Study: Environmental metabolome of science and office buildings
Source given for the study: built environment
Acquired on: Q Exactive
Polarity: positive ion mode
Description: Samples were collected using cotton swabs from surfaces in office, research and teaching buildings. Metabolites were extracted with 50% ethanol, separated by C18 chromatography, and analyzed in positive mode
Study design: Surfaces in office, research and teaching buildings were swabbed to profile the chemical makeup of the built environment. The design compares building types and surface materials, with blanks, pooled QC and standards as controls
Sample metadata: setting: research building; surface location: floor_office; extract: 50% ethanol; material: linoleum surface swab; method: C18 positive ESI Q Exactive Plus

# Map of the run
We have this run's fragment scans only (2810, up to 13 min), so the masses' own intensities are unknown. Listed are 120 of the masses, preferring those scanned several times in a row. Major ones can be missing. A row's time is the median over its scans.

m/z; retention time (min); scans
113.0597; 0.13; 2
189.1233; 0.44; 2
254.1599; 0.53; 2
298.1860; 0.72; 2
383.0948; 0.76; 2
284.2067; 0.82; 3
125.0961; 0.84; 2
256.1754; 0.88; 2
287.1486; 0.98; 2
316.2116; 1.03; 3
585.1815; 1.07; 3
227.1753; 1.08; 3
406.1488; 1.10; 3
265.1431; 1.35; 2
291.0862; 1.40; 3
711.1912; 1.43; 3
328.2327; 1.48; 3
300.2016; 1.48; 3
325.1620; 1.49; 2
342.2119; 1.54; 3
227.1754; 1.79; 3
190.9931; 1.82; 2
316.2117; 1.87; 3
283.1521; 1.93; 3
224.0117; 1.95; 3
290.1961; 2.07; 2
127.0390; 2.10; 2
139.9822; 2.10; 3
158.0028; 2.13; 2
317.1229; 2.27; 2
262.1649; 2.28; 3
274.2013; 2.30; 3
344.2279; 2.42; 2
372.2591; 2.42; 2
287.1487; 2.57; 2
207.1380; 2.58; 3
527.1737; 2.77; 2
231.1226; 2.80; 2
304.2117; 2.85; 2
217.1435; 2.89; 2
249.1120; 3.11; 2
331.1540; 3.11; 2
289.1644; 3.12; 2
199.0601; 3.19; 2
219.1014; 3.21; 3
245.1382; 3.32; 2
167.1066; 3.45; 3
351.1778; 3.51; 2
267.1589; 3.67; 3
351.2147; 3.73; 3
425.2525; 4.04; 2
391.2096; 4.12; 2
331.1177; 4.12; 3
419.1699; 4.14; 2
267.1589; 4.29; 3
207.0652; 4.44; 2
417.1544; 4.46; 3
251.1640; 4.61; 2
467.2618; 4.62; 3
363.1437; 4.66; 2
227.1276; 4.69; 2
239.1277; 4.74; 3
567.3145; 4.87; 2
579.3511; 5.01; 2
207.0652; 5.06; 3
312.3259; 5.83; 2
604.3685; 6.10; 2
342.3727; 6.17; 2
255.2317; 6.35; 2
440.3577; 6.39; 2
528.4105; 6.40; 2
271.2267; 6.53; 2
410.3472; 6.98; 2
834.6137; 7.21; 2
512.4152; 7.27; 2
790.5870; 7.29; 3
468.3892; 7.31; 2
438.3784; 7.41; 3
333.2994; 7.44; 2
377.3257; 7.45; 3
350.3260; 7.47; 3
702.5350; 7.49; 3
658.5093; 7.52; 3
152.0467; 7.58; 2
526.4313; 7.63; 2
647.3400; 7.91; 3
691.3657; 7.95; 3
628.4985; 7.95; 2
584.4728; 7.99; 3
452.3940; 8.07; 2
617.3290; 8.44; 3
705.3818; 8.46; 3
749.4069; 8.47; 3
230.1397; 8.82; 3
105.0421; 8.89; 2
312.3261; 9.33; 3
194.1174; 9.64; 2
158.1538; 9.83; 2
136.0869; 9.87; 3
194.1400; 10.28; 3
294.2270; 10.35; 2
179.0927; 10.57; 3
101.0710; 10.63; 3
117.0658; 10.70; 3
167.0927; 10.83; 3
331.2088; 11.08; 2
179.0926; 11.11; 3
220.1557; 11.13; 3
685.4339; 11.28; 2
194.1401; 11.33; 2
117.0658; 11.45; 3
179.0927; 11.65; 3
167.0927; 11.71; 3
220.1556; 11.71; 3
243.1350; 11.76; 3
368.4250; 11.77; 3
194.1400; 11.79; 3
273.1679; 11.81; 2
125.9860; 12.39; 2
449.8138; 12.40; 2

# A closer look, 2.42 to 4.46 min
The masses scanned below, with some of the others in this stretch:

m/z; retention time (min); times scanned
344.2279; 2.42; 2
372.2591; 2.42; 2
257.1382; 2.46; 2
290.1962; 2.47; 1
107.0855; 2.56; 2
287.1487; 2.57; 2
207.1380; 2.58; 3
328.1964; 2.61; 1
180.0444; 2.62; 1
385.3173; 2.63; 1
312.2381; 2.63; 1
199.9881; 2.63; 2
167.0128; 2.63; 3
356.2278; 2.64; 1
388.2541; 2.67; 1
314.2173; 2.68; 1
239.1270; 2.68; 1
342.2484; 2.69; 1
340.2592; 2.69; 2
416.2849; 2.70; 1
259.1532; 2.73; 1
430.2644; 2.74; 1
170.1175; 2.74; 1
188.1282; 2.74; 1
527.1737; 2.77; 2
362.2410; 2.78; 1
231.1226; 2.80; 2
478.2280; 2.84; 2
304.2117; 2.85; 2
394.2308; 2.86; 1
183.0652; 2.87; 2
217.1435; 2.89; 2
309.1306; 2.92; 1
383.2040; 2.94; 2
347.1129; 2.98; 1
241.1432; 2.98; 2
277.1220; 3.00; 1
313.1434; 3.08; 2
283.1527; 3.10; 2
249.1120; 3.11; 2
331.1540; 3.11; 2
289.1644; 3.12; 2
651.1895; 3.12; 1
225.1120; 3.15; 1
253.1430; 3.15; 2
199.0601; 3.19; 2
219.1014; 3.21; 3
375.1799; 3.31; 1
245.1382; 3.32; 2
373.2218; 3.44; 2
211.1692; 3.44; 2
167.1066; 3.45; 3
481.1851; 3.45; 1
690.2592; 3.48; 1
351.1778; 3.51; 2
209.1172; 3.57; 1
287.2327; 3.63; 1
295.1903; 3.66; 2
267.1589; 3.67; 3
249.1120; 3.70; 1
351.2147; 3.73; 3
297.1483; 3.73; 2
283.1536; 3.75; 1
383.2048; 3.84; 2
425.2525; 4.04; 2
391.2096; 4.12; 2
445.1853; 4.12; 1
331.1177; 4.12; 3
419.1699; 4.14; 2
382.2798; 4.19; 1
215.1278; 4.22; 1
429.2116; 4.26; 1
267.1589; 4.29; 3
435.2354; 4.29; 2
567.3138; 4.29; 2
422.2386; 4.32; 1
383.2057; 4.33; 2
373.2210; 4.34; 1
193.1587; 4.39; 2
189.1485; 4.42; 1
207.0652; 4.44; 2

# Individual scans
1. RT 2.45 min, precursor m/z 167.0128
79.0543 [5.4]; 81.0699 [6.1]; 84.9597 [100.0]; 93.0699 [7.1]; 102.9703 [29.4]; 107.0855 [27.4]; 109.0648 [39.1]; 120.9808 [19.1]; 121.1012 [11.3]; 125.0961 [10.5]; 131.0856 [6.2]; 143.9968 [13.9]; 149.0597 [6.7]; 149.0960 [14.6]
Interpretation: Reads as calcium adduct ion (CaC5H7N2O2+).

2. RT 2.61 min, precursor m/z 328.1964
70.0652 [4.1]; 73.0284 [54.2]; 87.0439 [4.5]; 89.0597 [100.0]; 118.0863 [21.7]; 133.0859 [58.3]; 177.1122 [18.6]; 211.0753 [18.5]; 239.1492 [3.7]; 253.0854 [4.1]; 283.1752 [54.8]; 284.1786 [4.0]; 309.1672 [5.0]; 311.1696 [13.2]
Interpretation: Ion formula C13H30NO8+; adduct and structure open. Likely class: Carboxylic acids and derivatives.
Fragment ions: 73.0284 C3H5O2+; 87.0439 C4H7O2+; 89.0597 C4H9O2+; 133.0859 C6H13O3+ loss of C7H17NO5; 177.1122 C8H17O4+ loss of C5H13NO4; 283.1752 C12H27O7+ loss of CH3NO; 311.1696 C13H27O8+ loss of NH3

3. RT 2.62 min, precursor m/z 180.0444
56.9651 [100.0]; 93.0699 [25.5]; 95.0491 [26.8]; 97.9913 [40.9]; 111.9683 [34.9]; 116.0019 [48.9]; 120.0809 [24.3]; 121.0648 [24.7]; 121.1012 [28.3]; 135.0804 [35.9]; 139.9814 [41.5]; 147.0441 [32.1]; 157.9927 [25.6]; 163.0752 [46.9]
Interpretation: No annotation.

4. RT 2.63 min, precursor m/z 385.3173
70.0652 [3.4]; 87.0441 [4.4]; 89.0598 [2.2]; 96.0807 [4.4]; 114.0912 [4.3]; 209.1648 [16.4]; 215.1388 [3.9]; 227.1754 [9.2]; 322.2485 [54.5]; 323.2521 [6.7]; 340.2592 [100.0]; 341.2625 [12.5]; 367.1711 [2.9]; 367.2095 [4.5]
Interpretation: Losses from the precursor: C2H7N to 340.2592. Formula candidates: C20H41N4O3+ 0.37.

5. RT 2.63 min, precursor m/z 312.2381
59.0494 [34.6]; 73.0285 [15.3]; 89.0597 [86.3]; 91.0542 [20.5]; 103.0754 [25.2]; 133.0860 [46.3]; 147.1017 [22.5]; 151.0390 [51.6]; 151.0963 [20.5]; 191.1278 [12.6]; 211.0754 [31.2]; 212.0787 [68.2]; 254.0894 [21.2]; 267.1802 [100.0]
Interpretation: Best ion formula, uncertain: C14H34NO6+.
Fragment ions: 59.0494 C3H7O+; 73.0285 C3H5O2+; 89.0597 C4H9O2+; 91.0542 C7H7+; 103.0754 C5H11O2+; 133.0860 C6H13O3+; 147.1017 C7H15O3+; 151.0963 C6H15O4+ loss of C8H19NO2; 267.1802 C12H27O6+ loss of C2H7N

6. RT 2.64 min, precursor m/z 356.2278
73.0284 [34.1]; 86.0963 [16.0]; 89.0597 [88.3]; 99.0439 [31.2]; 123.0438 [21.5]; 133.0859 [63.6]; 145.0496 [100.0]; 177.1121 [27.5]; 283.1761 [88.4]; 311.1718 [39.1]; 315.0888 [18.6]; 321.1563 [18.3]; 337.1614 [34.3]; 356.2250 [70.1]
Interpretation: Likely formula C15H30O8 ([M+NH4]+, ion C15H34NO8+).
Candidates for C15H30O8 [M+NH4]+, with the chance of each: CCOC(=O)CCOCCOCCOCCOCCOCCO 11%; other 89%
Fragment ions: 73.0284 C3H5O2+; 89.0597 C4H9O2+; 99.0439 C5H7O2+; 123.0438 C7H7O2+; 133.0859 C6H13O3+; 145.0496 C6H9O4+; 177.1121 C8H17O4+ loss of C7H17NO4; 356.2250 C15H34NO8+ precursor

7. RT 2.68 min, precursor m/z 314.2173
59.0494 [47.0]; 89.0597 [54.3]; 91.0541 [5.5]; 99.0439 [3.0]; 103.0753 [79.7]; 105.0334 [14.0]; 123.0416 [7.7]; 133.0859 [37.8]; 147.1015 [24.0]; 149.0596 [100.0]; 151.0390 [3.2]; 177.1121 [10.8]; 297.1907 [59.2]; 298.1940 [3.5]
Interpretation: Likely hexaethylene glycol monomethyl ether, COCCOCCOCCOCCOCCOCCO (C13H28O7, [M+NH4]+). Likely class: Organooxygen compounds.
Candidates for C13H28O7 [M+NH4]+, with the chance of each: hexaethylene glycol monomethyl ether, COCCOCCOCCOCCOCCOCCO 72%; other 28%
Fragment ions: 59.0494 C3H7O+; 89.0597 C4H9O2+; 91.0541 C7H7+; 103.0753 C5H11O2+ from *CCOCCOC; 105.0334 C7H5O+; 133.0859 C6H13O3+; 147.1015 C7H15O3+ from *CCOCCOCCOC; 149.0596 C9H9O2+; 297.1907 C13H29O7+ loss of NH3

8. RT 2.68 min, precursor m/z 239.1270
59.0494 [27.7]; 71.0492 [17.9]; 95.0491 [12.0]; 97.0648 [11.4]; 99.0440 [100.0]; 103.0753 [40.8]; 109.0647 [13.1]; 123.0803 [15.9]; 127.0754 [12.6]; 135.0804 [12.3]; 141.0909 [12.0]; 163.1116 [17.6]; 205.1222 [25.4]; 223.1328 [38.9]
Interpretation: Likely formula C13H18O4 ([M+H]+, ion C13H19O4+). A better scan would help confirm this.
Fragment ions: 59.0494 C3H7O+ loss of C10H12O3; 71.0492 C4H7O+ loss of C9H12O3; 95.0491 C6H7O+ loss of C7H12O3; 97.0648 C6H9O+ loss of C7H10O3; 99.0440 C5H7O2+ loss of C8H12O2; 103.0753 C5H11O2+ loss of C8H8O2; 109.0647 C7H9O+ loss of C6H10O3; 123.0803 C8H11O+ loss of C5H8O3; 127.0754 C7H11O2+ loss of C6H8O2; 135.0804 C9H11O+ loss of C4H8O3; 141.0909 C8H13O2+ loss of C5H6O2; 163.1116 C11H15O+ loss of C2H4O3

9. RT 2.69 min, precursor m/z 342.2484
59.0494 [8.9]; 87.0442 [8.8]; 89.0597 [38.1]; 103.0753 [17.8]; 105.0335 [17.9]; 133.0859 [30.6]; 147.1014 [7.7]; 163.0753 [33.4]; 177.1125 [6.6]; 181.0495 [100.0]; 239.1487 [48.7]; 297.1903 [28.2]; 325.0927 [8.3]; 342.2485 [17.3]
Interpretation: Likely formula C15H32O7 ([M+NH4]+, ion C15H36NO7+).
Fragment ions: 59.0494 C3H7O+; 87.0442 C4H7O2+; 89.0597 C4H9O2+; 103.0753 C5H11O2+; 105.0335 C7H5O+; 133.0859 C6H13O3+; 147.1014 C7H15O3+; 163.0753 C10H11O2+; 177.1125 C8H17O4+; 239.1487 C10H23O6+ loss of C5H13NO; 297.1903 C13H29O7+ loss of C2H7N; 342.2485 C15H36NO7+ precursor

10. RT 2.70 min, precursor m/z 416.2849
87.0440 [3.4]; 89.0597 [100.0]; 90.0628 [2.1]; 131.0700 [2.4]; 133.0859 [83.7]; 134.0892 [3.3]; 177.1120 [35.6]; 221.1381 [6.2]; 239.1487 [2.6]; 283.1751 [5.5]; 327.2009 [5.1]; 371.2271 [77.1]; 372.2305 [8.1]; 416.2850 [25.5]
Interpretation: Likely formula C18H38O9 ([M+NH4]+, ion C18H42NO9+). Likely class: Organooxygen compounds.
Candidates for C18H38O9 [M+NH4]+, with the chance of each: 3,6,9,12,15,18,21,24-octaoxahexacosan-1-ol, CCOCCOCCOCCOCCOCCOCCOCCOCCO 41%; other 59%
Fragment ions: 89.0597 C4H9O2+; 133.0859 C6H13O3+; 177.1120 C8H17O4+; 221.1381 C10H21O5+; 283.1751 C12H27O7+ loss of C6H15NO2; 327.2009 C14H31O8+ loss of C4H11NO; 371.2271 C16H35O9+ loss of C2H7N; 416.2850 C18H42NO9+ precursor

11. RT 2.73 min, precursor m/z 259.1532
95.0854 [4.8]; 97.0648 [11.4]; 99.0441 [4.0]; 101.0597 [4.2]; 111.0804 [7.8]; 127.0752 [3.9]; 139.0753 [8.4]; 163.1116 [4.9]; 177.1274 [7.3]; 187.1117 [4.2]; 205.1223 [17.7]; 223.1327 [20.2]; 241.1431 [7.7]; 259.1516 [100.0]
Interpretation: Losses from the precursor: H2O to 241.1431, 2 H2O to 223.1327, 3 H2O to 205.1223. Formula candidates: C13H23O5+ 0.90. Top candidate: [M+H]+ of C13H22O5. Assuming C13H23O5+: peaks explained: 241.1431 C13H21O4+, 223.1327 C13H19O3+, 205.1223 C13H17O2+, 187.1117 C13H15O+, 177.1274 C12H17O+, 163.1116 C11H15O+, 139.0753 C8H11O2+, 127.0752 C7H11O2+, 111.0804 C7H11O+, 101.0597 C5H9O2+, 99.0441 C5H7O2+, 97.0648 C6H9O+, 95.0854 C7H11+. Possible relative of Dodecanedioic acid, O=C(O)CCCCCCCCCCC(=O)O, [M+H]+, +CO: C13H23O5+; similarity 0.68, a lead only.

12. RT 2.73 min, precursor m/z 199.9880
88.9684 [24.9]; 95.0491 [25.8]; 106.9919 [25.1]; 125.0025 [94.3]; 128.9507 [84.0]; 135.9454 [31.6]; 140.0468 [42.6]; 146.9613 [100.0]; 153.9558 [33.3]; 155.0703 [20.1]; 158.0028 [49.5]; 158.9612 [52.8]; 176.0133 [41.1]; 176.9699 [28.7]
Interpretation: Reads as iron adduct ion (FeC5H8N2O3+).

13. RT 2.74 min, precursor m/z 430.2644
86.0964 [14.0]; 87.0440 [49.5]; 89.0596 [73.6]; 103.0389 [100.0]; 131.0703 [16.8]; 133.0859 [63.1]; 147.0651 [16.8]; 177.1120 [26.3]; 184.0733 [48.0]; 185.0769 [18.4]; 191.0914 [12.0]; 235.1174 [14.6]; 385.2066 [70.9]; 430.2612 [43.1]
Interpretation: Losses from the precursor: C2H7N to 385.2066. Small ions: 147.0651 C6H11O4+, 133.0859 C6H13O3+, 131.0703 C6H11O3+, 103.0389 C4H7O3+, 89.0596 C4H9O2+, 87.0440 C4H7O2+, 86.0964 C5H12N+. Formula candidates: C18H40NO10+ 0.47.

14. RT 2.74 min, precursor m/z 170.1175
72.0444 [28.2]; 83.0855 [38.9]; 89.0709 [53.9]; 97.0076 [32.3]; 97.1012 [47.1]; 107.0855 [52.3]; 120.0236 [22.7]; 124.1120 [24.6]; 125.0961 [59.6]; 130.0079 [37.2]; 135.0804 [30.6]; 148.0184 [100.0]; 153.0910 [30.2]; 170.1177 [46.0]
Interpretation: Ion formula C9H16NO2+; adduct and structure open.
Fragment ions: 72.0444 C3H6NO+ loss of C6H10O; 83.0855 C6H11+ loss of C3H5NO2; 97.1012 C7H13+ loss of C2H3NO2; 107.0855 C8H11+ loss of CH5NO2; 124.1120 C8H14N+ loss of CH2O2; 125.0961 C8H13O+ loss of CH3NO; 135.0804 C9H11O+ loss of H2O + NH3; 153.0910 C9H13O2+ loss of NH3; 170.1177 C9H16NO2+ precursor

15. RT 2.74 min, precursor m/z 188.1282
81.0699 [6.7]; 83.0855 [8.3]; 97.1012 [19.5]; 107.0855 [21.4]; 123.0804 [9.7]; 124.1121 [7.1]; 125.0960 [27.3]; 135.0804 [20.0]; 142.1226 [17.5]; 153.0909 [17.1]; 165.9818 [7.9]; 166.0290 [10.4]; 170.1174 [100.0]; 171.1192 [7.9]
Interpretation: Tentatively 9-amino-9-oxononanoic acid, NC(=O)CCCCCCCC(=O)O (C9H17NO3, [M+H]+). Likely class: Fatty Acyls.
Candidates for C9H17NO3 [M+H]+, with the chance of each: 9-amino-9-oxononanoic acid, NC(=O)CCCCCCCC(=O)O 50%; 8-amino-7-oxononanoic acid, CC(N)C(=O)CCCCCC(=O)O 7%; 8-amino-2-methyl-8-oxooctanoic acid, CC(CCCCCC(N)=O)C(=O)O 5%; other 38%
Fragment ions: 81.0699 C6H9+ loss of C3H9NO3; 83.0855 C6H11+ loss of C3H7NO3; 97.1012 C7H13+ loss of C2H5NO3; 107.0855 C8H11+; 123.0804 C8H11O+; 124.1121 C8H14N+ loss of CH2O2 + H2O; 125.0960 C8H13O+ loss of CH5NO2; 135.0804 C9H11O+ loss of 2 H2O + NH3; 142.1226 C8H16NO+ loss of CH2O2; 153.0909 C9H13O2+ loss of H2O + NH3; 170.1174 C9H16NO2+ loss of H2O

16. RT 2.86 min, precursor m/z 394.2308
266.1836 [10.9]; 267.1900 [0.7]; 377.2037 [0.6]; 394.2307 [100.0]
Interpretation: Ion formula C18H33N3NaO5+; adduct and structure open.
Fragment ions: 266.1836 C12H25N3NaO2+ loss of C6H8O3; 377.2037 C18H30N2NaO5+ loss of NH3; 394.2307 C18H33N3NaO5+ precursor

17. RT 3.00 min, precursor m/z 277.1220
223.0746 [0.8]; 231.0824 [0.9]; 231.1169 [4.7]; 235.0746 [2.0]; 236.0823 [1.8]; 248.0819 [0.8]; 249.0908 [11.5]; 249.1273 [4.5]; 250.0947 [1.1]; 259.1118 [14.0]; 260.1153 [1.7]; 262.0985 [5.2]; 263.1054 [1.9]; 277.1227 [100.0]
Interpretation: Ion formula C19H17O2+; adduct and structure open.
Fragment ions: 223.0746 C15H11O2+ loss of C4H6; 231.1169 C18H15+ loss of CH2O2; 235.0746 C16H11O2+ loss of C3H6; 236.0823 C16H12O2+•; 249.0908 C17H13O2+ loss of C2H4; 249.1273 C18H17O+ loss of CO; 259.1118 C19H15O+ loss of H2O; 262.0985 C18H14O2+•; 277.1227 C19H17O2+ precursor

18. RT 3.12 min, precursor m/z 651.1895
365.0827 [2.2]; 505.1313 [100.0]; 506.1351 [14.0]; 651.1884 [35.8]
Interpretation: Likely formula C28H36O16 ([M+Na]+, ion C28H36NaO16+). Likely class: Tannins.
Candidates for C28H36O16 [M+Na]+, with the chance of each: COc1cc(OC2OC(COC(=O)c3cc(OC)c(OC4OC(C)C(O)C(O)C4O)c(OC)c3)C(O)C(O)C2O)ccc1O 8%; COc1cc(OC2OC(COC(=O)c3cc(OC)c(O)c(OC)c3)C(O)C(O)C2O)ccc1OC1OC(C)C(O)C(O)C1O (in silico) 5%; COc1cc(O)ccc1OC1OC(COC(=O)c2cc(OC)c(OC3OC(C)C(O)C(O)C3O)c(OC)c2)C(O)C(O)C1O (in silico) 4%; other 83%
Fragment ions: 505.1313 C22H26NaO12+ loss of C6H10O4; 651.1884 C28H36NaO16+ precursor

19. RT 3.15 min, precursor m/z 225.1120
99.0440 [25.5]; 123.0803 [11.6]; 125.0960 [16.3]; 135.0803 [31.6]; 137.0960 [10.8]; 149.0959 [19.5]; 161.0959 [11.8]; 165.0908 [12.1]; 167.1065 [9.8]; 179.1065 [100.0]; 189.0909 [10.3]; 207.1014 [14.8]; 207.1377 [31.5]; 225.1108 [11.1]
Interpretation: Ion formula C12H17O4+; adduct and structure open.
Fragment ions: 99.0440 C5H7O2+ loss of C7H10O2; 123.0803 C8H11O+ loss of C4H6O3; 125.0960 C8H13O+ loss of C4H4O3; 135.0803 C9H11O+ loss of C3H6O3; 137.0960 C9H13O+ loss of C3H4O3; 149.0959 C10H13O+ loss of C2H4O3; 161.0959 C11H13O+ loss of CH2O2 + H2O; 165.0908 C10H13O2+ loss of C2H4O2; 167.1065 C10H15O2+ loss of C2H2O2; 179.1065 C11H15O2+ loss of CH2O2; 189.0909 C12H13O2+ loss of 2 H2O; 207.1014 C12H15O3+ loss of H2O; 225.1108 C12H17O4+ precursor

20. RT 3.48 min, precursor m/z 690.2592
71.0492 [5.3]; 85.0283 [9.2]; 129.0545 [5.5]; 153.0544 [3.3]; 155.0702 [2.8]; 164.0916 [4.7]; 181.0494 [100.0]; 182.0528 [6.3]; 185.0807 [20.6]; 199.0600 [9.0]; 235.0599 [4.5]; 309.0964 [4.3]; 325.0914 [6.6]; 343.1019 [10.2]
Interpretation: Likely formula C30H40O17 ([M+NH4]+, ion C30H44NO17+). Likely class: Tannins.
Candidates for C30H40O17 [M+NH4]+, with the chance of each: COc1cc(OC)c(OC2OC(COC(=O)c3cc(OC)c(OC4OC(C)C(O)C(O)C4O)c(OC)c3)C(O)C(O)C2O)c(OC)c1 (in silico) 7%; COc1cc(OC2OC(COC(=O)c3cc(OC)c(OC4OC(C)C(O)C(O)C4O)c(OC)c3)C(O)C(O)C2O)cc(OC)c1OC (in silico) 6%; other 87%
Fragment ions: 71.0492 C4H7O+; 85.0283 C4H5O2+; 129.0545 C6H9O3+; 164.0916 C6H14NO4+; 181.0494 C9H9O4+; 185.0807 C9H13O4+; 199.0600 C9H11O5+; 235.0599 C12H11O5+; 309.0964 C15H17O7+; 325.0914 C15H17O8+; 343.1019 C15H19O9+

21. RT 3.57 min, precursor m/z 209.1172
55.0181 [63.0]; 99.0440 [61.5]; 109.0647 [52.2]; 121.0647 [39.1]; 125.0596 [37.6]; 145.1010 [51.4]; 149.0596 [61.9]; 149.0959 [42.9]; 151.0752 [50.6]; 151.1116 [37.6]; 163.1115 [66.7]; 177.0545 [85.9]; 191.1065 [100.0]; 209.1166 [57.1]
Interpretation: Ion formula C12H17O3+; adduct and structure open.
Fragment ions: 55.0181 C3H3O+ loss of C9H14O2; 99.0440 C5H7O2+ loss of C7H10O; 109.0647 C7H9O+ loss of C5H8O2; 121.0647 C8H9O+ loss of C4H8O2; 125.0596 C7H9O2+ loss of C5H8O; 145.1010 C11H13+ loss of CH2O2 + H2O; 149.0596 C9H9O2+ loss of C3H8O; 149.0959 C10H13O+ loss of C2H4O2; 151.0752 C9H11O2+ loss of C3H6O; 151.1116 C10H15O+ loss of C2H2O2; 163.1115 C11H15O+ loss of CH2O2; 191.1065 C12H15O2+ loss of H2O; 209.1166 C12H17O3+ precursor

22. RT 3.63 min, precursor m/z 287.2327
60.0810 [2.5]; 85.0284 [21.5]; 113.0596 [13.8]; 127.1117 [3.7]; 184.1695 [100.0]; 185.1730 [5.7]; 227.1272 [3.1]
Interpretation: Ion formula C15H31N2O3+; adduct and structure open.
Candidates for C15H30N2O3 [M+H]+, with the chance of each: carboxymethyl-dimethyl-[3-(octanoylamino)propyl]azanium, CCCCCCCC(=O)NCCC[N+](C)(C)CC(=O)[O-] 23%; other 77%
Fragment ions: 85.0284 C4H5O2+; 113.0596 C6H9O2+ loss of C9H22N2O; 184.1695 C11H22NO+ loss of C4H9NO2

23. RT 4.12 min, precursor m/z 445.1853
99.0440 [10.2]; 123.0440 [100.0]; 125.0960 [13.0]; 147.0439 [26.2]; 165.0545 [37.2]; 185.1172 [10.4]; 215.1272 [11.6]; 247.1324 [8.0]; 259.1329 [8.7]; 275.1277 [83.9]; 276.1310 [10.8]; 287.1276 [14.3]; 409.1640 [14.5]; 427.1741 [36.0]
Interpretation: Ion formula C24H29O8+; adduct and structure open.
Fragment ions: 99.0440 C5H7O2+; 123.0440 C7H7O2+; 125.0960 C8H13O+; 147.0439 C9H7O2+; 165.0545 C9H9O3+; 185.1172 C10H17O3+; 215.1272 C11H19O4+; 247.1324 C15H19O3+ loss of C9H10O5; 259.1329 C16H19O3+ loss of C8H10O5; 275.1277 C16H19O4+ loss of C8H10O4; 287.1276 C17H19O4+ loss of C7H10O4; 409.1640 C24H25O6+ loss of 2 H2O; 427.1741 C24H27O7+ loss of H2O

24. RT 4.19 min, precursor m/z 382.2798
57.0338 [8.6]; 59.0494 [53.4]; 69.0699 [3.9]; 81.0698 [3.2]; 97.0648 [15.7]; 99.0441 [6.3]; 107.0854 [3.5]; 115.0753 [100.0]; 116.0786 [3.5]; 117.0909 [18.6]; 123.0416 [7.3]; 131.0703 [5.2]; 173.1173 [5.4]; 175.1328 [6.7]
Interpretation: Likely formula C18H36O7 ([M+NH4]+, ion C18H40NO7+). Likely class: Organooxygen compounds.
Fragment ions: 57.0338 C3H5O+; 59.0494 C3H7O+; 97.0648 C6H9O+; 99.0441 C5H7O2+; 115.0753 C6H11O2+; 117.0909 C6H13O2+; 131.0703 C6H11O3+; 173.1173 C9H17O3+; 175.1328 C9H19O3+

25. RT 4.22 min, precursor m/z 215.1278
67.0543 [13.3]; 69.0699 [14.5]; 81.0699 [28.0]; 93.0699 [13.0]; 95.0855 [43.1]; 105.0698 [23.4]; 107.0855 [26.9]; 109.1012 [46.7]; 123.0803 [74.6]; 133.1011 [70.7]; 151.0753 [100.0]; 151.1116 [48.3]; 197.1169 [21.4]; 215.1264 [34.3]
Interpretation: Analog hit: 3-hydroxy-4-decenoic acid | CCCCCC=CC(O)CC(=O)O | [M+H-H2O]+ | delta +46.0055 | +CH2O2. That gives C11H19O4+. The link is tentative.
Fragment ions: 67.0543 C5H7+ loss of C6H12O4; 69.0699 C5H9+ loss of C6H10O4; 81.0699 C6H9+ loss of C5H10O4; 93.0699 C7H9+ loss of C4H10O4; 95.0855 C7H11+ loss of C4H8O4; 105.0698 C8H9+; 107.0855 C8H11+ loss of C3H8O4; 109.1012 C8H13+ loss of C3H6O4; 123.0803 C8H11O+ loss of C3H8O3; 133.1011 C10H13+; 151.0753 C9H11O2+; 151.1116 C10H15O+ loss of CH2O2 + H2O; 197.1169 C11H17O3+ loss of H2O; 215.1264 C11H19O4+ precursor

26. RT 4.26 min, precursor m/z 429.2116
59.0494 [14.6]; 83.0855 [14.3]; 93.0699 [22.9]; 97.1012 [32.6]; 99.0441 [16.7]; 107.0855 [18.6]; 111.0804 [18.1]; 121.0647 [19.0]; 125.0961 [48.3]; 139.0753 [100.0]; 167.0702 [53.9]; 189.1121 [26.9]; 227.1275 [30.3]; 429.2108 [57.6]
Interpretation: Ion formula C21H33O9+; adduct and structure open.
Fragment ions: 59.0494 C3H7O+; 83.0855 C6H11+; 93.0699 C7H9+; 97.1012 C7H13+; 99.0441 C5H7O2+; 107.0855 C8H11+; 111.0804 C7H11O+; 121.0647 C8H9O+; 125.0961 C8H13O+; 139.0753 C8H11O2+; 167.0702 C9H11O3+; 189.1121 C9H17O4+; 227.1275 C12H19O4+; 429.2108 C21H33O9+ precursor

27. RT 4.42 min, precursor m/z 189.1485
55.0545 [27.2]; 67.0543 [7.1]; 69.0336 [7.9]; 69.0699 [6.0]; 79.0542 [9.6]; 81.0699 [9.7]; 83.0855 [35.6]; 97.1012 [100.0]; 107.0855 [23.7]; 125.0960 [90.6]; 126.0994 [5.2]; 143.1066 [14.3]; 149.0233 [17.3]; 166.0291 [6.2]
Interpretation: Likely formula C10H20O3 ([M+H]+, ion C10H21O3+). Likely class: Fatty Acyls.
Fragment ions: 55.0545 C4H7+ loss of C6H14O3; 67.0543 C5H7+; 69.0336 C4H5O+; 69.0699 C5H9+ loss of C5H12O3; 79.0542 C6H7+; 81.0699 C6H9+; 83.0855 C6H11+ loss of C4H10O3; 97.1012 C7H13+ loss of C3H8O3; 107.0855 C8H11+; 125.0960 C8H13O+; 143.1066 C8H15O2+ loss of C2H6O

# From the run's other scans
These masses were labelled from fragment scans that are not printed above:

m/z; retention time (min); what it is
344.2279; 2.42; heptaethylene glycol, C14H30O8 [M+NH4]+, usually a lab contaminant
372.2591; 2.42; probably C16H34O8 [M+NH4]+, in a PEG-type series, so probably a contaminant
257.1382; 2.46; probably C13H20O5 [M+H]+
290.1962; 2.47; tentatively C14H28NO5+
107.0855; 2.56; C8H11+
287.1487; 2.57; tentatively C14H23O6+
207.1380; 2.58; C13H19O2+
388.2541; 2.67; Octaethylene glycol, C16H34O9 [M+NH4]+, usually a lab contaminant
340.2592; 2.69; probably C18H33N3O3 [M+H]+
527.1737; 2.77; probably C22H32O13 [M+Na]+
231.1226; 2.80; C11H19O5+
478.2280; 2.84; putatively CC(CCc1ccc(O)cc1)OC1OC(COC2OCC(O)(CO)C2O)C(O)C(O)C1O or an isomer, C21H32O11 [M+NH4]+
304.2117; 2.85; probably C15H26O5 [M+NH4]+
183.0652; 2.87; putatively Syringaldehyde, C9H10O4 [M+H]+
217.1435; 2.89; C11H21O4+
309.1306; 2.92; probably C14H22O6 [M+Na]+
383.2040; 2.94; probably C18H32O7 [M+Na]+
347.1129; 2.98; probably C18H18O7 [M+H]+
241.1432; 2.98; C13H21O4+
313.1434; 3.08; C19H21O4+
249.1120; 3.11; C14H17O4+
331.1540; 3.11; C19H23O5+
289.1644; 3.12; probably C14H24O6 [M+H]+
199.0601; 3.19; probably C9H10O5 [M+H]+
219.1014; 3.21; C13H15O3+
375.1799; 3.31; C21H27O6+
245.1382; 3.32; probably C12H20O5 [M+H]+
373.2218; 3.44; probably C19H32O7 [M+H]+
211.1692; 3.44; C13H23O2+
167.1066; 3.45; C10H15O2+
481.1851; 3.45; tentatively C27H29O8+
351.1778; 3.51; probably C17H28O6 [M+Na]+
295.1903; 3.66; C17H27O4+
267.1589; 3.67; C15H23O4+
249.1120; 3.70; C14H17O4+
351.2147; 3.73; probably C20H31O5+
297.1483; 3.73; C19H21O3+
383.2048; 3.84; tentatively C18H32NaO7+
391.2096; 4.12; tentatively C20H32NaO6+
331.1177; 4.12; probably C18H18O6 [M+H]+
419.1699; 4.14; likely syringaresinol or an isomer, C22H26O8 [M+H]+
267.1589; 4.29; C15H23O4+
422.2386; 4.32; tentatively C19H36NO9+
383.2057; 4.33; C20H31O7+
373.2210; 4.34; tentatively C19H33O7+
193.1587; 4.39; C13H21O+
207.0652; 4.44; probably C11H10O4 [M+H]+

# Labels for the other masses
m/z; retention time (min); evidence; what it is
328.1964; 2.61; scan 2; C13H30NO8+
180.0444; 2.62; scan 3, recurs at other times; unlabelled (perhaps background, or a peak's tail)
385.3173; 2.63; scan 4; unlabelled
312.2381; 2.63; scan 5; tentatively C14H34NO6+
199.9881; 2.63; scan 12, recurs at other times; probably an iron adduct ion (perhaps background, or a peak's tail)
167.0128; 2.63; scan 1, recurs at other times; probably a calcium adduct ion (perhaps background, or a peak's tail)
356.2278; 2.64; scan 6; probably C15H30O8 [M+NH4]+
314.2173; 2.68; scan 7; likely hexaethylene glycol monomethyl ether, C13H28O7 [M+NH4]+, usually a lab contaminant
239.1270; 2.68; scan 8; probably C13H18O4 [M+H]+
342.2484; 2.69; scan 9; probably C15H32O7 [M+NH4]+
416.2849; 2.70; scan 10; probably C18H38O9 [M+NH4]+, in a PEG-type series, so probably a contaminant
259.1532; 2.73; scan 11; unlabelled
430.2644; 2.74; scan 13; unlabelled
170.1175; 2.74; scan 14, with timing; probably [M+H-H2O]+ of the molecule that gives 188.1282 (tentatively 9-amino-9-oxononanoic acid)
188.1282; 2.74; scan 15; tentatively 9-amino-9-oxononanoic acid, C9H17NO3 [M+H]+
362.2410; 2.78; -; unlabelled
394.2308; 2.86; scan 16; C18H33N3NaO5+
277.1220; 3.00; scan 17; C19H17O2+
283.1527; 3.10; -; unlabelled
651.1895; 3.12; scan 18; probably C28H36O16 [M+Na]+
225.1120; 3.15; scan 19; C12H17O4+
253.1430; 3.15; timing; probably [M+H-2H2O]+ of the molecule that gives 289.1644 (C14H24O6)
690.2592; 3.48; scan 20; probably C30H40O17 [M+NH4]+
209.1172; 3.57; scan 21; C12H17O3+
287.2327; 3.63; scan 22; C15H31N2O3+
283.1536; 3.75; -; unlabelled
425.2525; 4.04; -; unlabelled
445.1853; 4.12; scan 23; C24H29O8+
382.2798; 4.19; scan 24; probably C18H36O7 [M+NH4]+
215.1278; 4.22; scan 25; C11H19O4+
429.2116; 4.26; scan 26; C21H33O9+
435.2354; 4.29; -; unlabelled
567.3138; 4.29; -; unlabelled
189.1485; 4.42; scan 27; probably C10H20O3 [M+H]+

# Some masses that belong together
- At 2.74 min, 2 masses probably come from one molecule, tentatively 9-amino-9-oxononanoic acid (C9H17NO3): 188.1282 [M+H]+ and 170.1175 [M+H-H2O]+.
- At 3.12 min, 2 masses probably come from one molecule, C14H24O6: 289.1644 [M+H]+ and 253.1430 [M+H-2H2O]+.